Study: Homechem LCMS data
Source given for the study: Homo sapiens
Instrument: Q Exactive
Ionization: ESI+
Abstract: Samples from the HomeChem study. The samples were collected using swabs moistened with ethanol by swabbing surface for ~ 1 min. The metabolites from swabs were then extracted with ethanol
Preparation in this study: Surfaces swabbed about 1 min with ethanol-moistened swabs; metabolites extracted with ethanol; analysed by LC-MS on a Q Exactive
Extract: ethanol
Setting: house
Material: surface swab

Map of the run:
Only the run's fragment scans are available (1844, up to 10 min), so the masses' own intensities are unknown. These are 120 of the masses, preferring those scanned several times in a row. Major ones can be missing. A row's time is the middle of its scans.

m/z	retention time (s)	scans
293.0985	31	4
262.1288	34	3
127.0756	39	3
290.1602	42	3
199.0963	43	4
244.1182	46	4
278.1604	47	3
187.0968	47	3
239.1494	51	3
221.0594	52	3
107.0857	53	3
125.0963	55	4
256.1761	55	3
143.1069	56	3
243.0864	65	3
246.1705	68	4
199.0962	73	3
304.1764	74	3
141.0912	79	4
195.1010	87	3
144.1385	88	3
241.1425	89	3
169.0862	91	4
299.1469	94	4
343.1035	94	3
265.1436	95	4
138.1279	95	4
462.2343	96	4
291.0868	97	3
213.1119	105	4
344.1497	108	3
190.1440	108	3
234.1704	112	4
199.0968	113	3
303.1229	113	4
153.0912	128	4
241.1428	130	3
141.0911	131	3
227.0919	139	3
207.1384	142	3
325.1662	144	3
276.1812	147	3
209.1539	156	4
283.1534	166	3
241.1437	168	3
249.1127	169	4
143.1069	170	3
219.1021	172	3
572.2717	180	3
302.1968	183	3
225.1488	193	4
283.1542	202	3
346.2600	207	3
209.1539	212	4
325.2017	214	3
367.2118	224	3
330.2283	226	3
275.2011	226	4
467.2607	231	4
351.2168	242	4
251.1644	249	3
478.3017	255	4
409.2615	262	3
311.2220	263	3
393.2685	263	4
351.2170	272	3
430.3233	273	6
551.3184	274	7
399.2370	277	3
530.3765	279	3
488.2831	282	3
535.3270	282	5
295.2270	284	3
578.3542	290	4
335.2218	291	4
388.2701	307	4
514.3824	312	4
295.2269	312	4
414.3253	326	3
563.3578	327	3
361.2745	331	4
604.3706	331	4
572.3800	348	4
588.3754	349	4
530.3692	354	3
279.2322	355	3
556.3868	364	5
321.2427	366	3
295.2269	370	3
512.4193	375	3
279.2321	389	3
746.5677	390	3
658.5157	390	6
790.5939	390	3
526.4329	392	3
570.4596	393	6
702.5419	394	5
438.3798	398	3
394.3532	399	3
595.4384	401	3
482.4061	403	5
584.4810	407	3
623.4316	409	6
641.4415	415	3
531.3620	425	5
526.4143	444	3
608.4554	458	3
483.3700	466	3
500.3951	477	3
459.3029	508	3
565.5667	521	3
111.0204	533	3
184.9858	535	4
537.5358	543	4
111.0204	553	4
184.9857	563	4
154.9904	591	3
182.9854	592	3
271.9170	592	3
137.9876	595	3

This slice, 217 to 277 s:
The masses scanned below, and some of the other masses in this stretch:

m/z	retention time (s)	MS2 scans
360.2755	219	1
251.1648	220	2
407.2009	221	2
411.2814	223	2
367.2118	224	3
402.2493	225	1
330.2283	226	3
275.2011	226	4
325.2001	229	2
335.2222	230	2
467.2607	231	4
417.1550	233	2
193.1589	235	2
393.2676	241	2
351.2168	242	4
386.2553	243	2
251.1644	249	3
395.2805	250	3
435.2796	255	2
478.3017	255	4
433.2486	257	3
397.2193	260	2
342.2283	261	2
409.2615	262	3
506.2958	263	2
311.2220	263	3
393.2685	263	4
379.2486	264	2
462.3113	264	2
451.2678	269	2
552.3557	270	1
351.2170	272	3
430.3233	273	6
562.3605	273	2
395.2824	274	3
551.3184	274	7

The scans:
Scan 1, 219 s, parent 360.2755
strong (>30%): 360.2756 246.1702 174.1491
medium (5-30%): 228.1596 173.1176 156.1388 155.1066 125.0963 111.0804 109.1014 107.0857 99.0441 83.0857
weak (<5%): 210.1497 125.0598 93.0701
Candidate ion formulas, none certain: C19H38NO5+, score 0.83. Assuming C19H38NO5+: assigned ions: 246.1702 C12H24NO4+, 228.1596 C12H22NO3+, 174.1491 C9H20NO2+, 173.1176 C9H17O3+, 156.1388 C9H18NO+, 155.1066 C9H15O2+, 125.0598 C7H9O2+, 111.0804 C7H11O+, 109.1014 C8H13+, 107.0857 C8H11+, 99.0441 C5H7O2+, 93.0701 C7H9+, 83.0857 C6H11+. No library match.

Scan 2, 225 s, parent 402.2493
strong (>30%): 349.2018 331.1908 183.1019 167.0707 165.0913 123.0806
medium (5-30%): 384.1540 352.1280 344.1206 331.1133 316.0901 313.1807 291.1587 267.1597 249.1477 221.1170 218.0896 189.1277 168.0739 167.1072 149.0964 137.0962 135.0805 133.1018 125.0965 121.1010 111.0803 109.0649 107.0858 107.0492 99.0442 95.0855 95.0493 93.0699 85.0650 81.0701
C20H36NO7+; most likely C20H32O7 as [M+NH4]+. No structure assigned. (p = 0.77).
Peak formulas, by exact mass:
81.0701 C6H9+
85.0650 C5H9O+
93.0699 C7H9+
95.0493 C6H7O+
95.0855 C7H11+
99.0442 C5H7O2+
107.0492 C7H7O+
107.0858 C8H11+
109.0649 C7H9O+
111.0803 C7H11O+
137.0962 C9H13O+
165.0913 C10H13O2+
167.0707 C9H11O3+
167.1072 C10H15O2+
183.1019 C10H15O3+
189.1277 C13H17O+
221.1170 C13H17O3+
267.1597 C15H23O4+ (loss of C5H13NO3)
291.1587 C17H23O4+
313.1807 C20H25O3+
331.1908 C20H27O4+
349.2018 C20H29O5+ (loss of 2 H2O + NH3)

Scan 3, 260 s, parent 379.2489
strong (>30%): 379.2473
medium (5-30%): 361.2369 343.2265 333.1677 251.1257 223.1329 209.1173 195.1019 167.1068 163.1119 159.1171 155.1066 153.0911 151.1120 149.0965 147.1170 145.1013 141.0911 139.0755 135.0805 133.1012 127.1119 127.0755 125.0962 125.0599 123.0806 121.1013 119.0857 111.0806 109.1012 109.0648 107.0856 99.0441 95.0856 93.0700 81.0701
C22H35O5+; most likely C22H34O5 as [M+H]+. No structure assigned. (p = 0.80).
Peak formulas, by exact mass:
81.0701 C6H9+
93.0700 C7H9+
95.0856 C7H11+
99.0441 C5H7O2+
107.0856 C8H11+
109.0648 C7H9O+
109.1012 C8H13+
111.0806 C7H11O+
119.0857 C9H11+
125.0599 C7H9O2+
127.0755 C7H11O2+
127.1119 C8H15O+
139.0755 C8H11O2+
141.0911 C8H13O2+
145.1013 C11H13+
147.1170 C11H15+
151.1120 C10H15O+
153.0911 C9H13O2+
155.1066 C9H15O2+
159.1171 C12H15+
163.1119 C11H15O+
167.1068 C10H15O2+
195.1019 C11H15O3+ (loss of C11H20O2)
209.1173 C12H17O3+ (loss of C10H18O2)
223.1329 C13H19O3+ (loss of C9H16O2)
343.2265 C22H31O3+ (loss of 2 H2O)
361.2369 C22H33O4+ (loss of H2O)
379.2473 C22H35O5+ (precursor)

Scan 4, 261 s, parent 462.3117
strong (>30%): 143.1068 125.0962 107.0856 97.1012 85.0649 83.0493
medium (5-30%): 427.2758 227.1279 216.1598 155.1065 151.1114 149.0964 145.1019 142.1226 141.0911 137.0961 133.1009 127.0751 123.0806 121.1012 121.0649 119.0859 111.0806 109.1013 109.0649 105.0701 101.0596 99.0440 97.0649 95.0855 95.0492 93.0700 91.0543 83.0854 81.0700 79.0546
Losses from the precursor: H2O + NH3 to 427.2758. By mass alone: 145.1019 C11H13+, 143.1068 C8H15O2+, 141.0911 C8H13O2+, 137.0961 C9H13O+, 121.0649 C8H9O+, 119.0859 C9H11+, 111.0806 C7H11O+, 109.1013 C8H13+, 109.0649 C7H9O+, 107.0856 C8H11+, 105.0701 C8H9+, 97.1012 C7H13+, 97.0649 C6H9O+, 95.0855 C7H11+, 95.0492 C6H7O+, 93.0700 C7H9+, 91.0543 C7H7+, 85.0649 C5H9O+, 83.0854 C6H11+, 83.0493 C5H7O+, 81.0700 C6H9+, 79.0546 C6H7+. Candidate ion formulas, none certain: C29H40N3O2+, score 0.43. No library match.

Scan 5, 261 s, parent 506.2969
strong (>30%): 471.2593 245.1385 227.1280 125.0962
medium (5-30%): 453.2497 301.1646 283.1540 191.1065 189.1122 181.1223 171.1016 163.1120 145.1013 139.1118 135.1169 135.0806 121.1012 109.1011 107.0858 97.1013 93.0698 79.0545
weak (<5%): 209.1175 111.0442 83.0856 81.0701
Ion formula probably C24H44NO10+. (p = 0.88).
Peak formulas, by exact mass:
79.0545 C6H7+
81.0701 C6H9+
83.0856 C6H11+
93.0698 C7H9+
97.1013 C7H13+
107.0858 C8H11+
109.1011 C8H13+
111.0442 C6H7O2+
135.1169 C10H15+
139.1118 C9H15O+
145.1013 C11H13+
163.1120 C11H15O+
171.1016 C9H15O3+
181.1223 C11H17O2+
189.1122 C9H17O4+
191.1065 C12H15O2+
209.1175 C12H17O3+
227.1280 C12H19O4+
245.1385 C12H21O5+
283.1540 C15H23O5+
301.1646 C15H25O6+
453.2497 C24H37O8+ (loss of 2 H2O + NH3)
471.2593 C24H39O9+ (loss of H2O + NH3)

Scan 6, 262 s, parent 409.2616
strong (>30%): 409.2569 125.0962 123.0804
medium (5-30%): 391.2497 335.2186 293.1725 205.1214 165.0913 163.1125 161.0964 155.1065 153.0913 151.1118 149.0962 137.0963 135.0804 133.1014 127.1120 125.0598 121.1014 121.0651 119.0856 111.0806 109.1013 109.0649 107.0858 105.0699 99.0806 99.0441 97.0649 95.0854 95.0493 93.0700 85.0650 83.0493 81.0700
Ion formula probably C23H37O6+. May be an in-source fragment. (p = 0.72).
Peak formulas, by exact mass:
81.0700 C6H9+
83.0493 C5H7O+
85.0650 C5H9O+
93.0700 C7H9+
95.0493 C6H7O+
95.0854 C7H11+
97.0649 C6H9O+
99.0441 C5H7O2+
99.0806 C6H11O+
105.0699 C8H9+
107.0858 C8H11+
109.0649 C7H9O+
109.1013 C8H13+
111.0806 C7H11O+
119.0856 C9H11+
121.0651 C8H9O+
125.0598 C7H9O2+
127.1120 C8H15O+
137.0963 C9H13O+
151.1118 C10H15O+
153.0913 C9H13O2+
155.1065 C9H15O2+
161.0964 C11H13O+
163.1125 C11H15O+
165.0913 C10H13O2+
391.2497 C23H35O5+ (loss of H2O)
409.2569 C23H37O6+ (precursor)

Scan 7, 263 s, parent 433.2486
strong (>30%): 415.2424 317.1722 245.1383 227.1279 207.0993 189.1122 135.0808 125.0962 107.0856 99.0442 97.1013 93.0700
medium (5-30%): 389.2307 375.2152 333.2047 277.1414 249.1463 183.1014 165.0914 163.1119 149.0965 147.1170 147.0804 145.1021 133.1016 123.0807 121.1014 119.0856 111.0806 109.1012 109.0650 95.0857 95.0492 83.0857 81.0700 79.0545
By mass alone: 163.1119 C11H15O+, 147.1170 C11H15+, 145.1021 C11H13+, 119.0856 C9H11+, 111.0806 C7H11O+, 109.1012 C8H13+, 109.0650 C7H9O+, 107.0856 C8H11+, 99.0442 C5H7O2+, 97.1013 C7H13+, 95.0857 C7H11+, 95.0492 C6H7O+, 93.0700 C7H9+, 83.0857 C6H11+, 81.0700 C6H9+, 79.0545 C6H7+. No formula scored well. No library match.

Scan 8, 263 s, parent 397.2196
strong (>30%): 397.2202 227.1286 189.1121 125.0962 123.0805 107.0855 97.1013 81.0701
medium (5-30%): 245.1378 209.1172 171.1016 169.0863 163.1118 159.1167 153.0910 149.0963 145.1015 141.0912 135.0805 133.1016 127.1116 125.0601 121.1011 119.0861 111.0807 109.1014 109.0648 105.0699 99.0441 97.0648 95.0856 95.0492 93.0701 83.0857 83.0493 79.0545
Ion formula probably C19H34NaO7+. This ion alone may not settle the call. (p = 0.79).
Peak formulas, by exact mass:
79.0545 C6H7+
81.0701 C6H9+
83.0493 C5H7O+
83.0857 C6H11+
93.0701 C7H9+
95.0492 C6H7O+
95.0856 C7H11+
97.0648 C6H9O+
97.1013 C7H13+
99.0441 C5H7O2+
105.0699 C8H9+
107.0855 C8H11+
109.0648 C7H9O+
109.1014 C8H13+
111.0807 C7H11O+
119.0861 C9H11+
125.0601 C7H9O2+
127.1116 C8H15O+
141.0912 C8H13O2+
145.1015 C11H13+
153.0910 C9H13O2+
159.1167 C12H15+
163.1118 C11H15O+
169.0863 C9H13O3+
171.1016 C9H15O3+
189.1121 C9H17O4+
209.1172 C12H17O3+
227.1286 C12H19O4+ (loss of C7H15NaO3)
245.1378 C12H21O5+ (loss of C7H13NaO2)
397.2202 C19H34NaO7+ (precursor)

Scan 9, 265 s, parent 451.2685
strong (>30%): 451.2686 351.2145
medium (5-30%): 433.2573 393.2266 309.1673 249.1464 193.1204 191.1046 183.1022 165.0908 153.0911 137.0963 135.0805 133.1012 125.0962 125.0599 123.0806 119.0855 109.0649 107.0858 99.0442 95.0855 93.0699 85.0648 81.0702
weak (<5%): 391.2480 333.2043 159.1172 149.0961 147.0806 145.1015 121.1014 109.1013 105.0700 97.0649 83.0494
Losses from the precursor: H2O to 433.2573, C2H4O2 to 391.2480. By mass alone: 159.1172 C12H15+, 145.1015 C11H13+, 137.0963 C9H13O+, 125.0599 C7H9O2+, 119.0855 C9H11+, 109.1013 C8H13+, 109.0649 C7H9O+, 107.0858 C8H11+, 105.0700 C8H9+, 99.0442 C5H7O2+, 97.0649 C6H9O+, 95.0855 C7H11+, 93.0699 C7H9+, 85.0648 C5H9O+, 83.0494 C5H7O+, 81.0702 C6H9+. Candidate ion formulas, none certain: C23H40NaO7+, score 0.25. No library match.

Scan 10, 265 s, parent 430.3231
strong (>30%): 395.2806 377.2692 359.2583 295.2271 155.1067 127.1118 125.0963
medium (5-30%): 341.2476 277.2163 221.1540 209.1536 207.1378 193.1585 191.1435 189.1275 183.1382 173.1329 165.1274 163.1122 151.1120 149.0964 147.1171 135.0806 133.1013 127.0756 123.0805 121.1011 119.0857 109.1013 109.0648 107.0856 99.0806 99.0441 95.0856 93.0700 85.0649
By mass alone: 173.1329 C13H17+, 163.1122 C11H15O+, 155.1067 C9H15O2+, 151.1120 C10H15O+, 147.1171 C11H15+, 127.0756 C7H11O2+, 119.0857 C9H11+, 109.1013 C8H13+, 107.0856 C8H11+, 99.0806 C6H11O+, 99.0441 C5H7O2+, 95.0856 C7H11+, 93.0700 C7H9+, 85.0649 C5H9O+. No formula scored well. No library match.

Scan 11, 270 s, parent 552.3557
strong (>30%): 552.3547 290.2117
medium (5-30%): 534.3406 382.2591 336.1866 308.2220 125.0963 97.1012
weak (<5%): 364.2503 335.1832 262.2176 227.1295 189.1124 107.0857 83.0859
By mass alone: 107.0857 C8H11+, 97.1012 C7H13+, 83.0859 C6H11+. Candidate ion formulas, none certain: C30H50NO8+, score 0.16. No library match.

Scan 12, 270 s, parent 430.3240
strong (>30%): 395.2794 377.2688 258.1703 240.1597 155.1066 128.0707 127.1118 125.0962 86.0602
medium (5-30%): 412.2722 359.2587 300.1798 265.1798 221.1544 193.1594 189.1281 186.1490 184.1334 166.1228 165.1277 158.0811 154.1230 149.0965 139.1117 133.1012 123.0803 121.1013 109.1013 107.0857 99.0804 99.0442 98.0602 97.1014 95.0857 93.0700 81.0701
By mass alone: 166.1228 C10H16NO+, 165.1277 C11H17O+, 154.1230 C9H16NO+, 128.0707 C6H10NO2+, 127.1118 C8H15O+, 109.1013 C8H13+, 107.0857 C8H11+, 99.0442 C5H7O2+, 98.0602 C5H8NO+, 97.1014 C7H13+, 95.0857 C7H11+, 93.0700 C7H9+, 86.0602 C4H8NO+, 81.0701 C6H9+. No formula scored well. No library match.

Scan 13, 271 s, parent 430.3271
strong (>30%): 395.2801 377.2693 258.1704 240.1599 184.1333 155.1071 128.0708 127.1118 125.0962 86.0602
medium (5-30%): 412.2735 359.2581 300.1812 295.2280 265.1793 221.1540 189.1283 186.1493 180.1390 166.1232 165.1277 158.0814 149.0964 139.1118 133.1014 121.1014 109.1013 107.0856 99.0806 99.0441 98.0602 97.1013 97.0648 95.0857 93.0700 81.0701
By mass alone: 166.1232 C10H16NO+, 165.1277 C11H17O+, 158.0814 C7H12NO3+, 155.1071 C9H15O2+, 139.1118 C9H15O+, 128.0708 C6H10NO2+, 127.1118 C8H15O+, 109.1013 C8H13+, 107.0856 C8H11+, 99.0806 C6H11O+, 99.0441 C5H7O2+, 98.0602 C5H8NO+, 97.1013 C7H13+, 97.0648 C6H9O+, 95.0857 C7H11+, 93.0700 C7H9+, 86.0602 C4H8NO+, 81.0701 C6H9+. Candidate ion formulas, none certain: C22H44N3O5+, score 0.11. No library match.

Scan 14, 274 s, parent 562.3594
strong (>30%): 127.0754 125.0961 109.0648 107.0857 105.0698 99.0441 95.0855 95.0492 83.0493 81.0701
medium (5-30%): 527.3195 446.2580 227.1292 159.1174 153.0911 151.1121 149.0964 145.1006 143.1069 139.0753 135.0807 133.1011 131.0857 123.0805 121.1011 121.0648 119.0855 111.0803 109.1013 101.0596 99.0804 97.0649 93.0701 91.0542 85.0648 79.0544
Ion formula probably C28H52NO10+. A better scan would help confirm this. (p = 0.81).
Peak formulas, by exact mass:
79.0544 C6H7+
81.0701 C6H9+
83.0493 C5H7O+
85.0648 C5H9O+
91.0542 C7H7+
93.0701 C7H9+
95.0492 C6H7O+
95.0855 C7H11+
97.0649 C6H9O+
99.0441 C5H7O2+
99.0804 C6H11O+
101.0596 C5H9O2+
105.0698 C8H9+
107.0857 C8H11+
109.0648 C7H9O+
109.1013 C8H13+
111.0803 C7H11O+
119.0855 C9H11+
121.0648 C8H9O+
127.0754 C7H11O2+
131.0857 C10H11+
139.0753 C8H11O2+
143.1069 C8H15O2+
145.1006 C11H13+
151.1121 C10H15O+
153.0911 C9H13O2+
159.1174 C12H15+
227.1292 C12H19O4+
527.3195 C28H47O9+ (loss of H2O + NH3)

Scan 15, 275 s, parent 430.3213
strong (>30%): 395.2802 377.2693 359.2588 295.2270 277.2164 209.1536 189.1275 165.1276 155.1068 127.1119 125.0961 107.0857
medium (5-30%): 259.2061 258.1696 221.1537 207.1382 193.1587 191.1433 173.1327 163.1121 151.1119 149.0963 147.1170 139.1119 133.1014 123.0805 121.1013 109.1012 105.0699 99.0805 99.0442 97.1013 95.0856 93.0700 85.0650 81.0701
By mass alone: 173.1327 C13H17+, 165.1276 C11H17O+, 163.1121 C11H15O+, 155.1068 C9H15O2+, 151.1119 C10H15O+, 147.1170 C11H15+, 139.1119 C9H15O+, 127.1119 C8H15O+, 109.1012 C8H13+, 107.0857 C8H11+, 105.0699 C8H9+, 99.0805 C6H11O+, 99.0442 C5H7O2+, 97.1013 C7H13+, 95.0856 C7H11+, 93.0700 C7H9+, 85.0650 C5H9O+, 81.0701 C6H9+. No formula scored well. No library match.

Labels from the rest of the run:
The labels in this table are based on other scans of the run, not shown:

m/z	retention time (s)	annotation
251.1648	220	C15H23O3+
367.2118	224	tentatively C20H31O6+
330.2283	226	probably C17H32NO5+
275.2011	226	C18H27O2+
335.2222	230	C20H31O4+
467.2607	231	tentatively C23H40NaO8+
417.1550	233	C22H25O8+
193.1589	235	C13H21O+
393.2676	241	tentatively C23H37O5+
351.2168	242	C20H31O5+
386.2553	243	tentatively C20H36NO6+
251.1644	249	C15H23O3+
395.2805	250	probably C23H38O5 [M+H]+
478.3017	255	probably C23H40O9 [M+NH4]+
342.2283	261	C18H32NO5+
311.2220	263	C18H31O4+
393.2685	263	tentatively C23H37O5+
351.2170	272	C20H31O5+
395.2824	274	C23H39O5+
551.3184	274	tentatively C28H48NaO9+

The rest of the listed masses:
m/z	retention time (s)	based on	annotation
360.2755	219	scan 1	unknown
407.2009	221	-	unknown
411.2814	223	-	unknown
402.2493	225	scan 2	probably C20H32O7 [M+NH4]+
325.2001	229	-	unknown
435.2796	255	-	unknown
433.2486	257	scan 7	unknown
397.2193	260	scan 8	tentatively C19H34NaO7+
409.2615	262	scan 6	tentatively C23H37O6+
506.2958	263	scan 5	tentatively C24H44NO10+
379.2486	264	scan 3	probably C22H34O5 [M+H]+
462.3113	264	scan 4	unknown
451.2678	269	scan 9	unknown
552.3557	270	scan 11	unknown
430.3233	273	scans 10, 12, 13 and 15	unknown
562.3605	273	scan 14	tentatively C28H52NO10+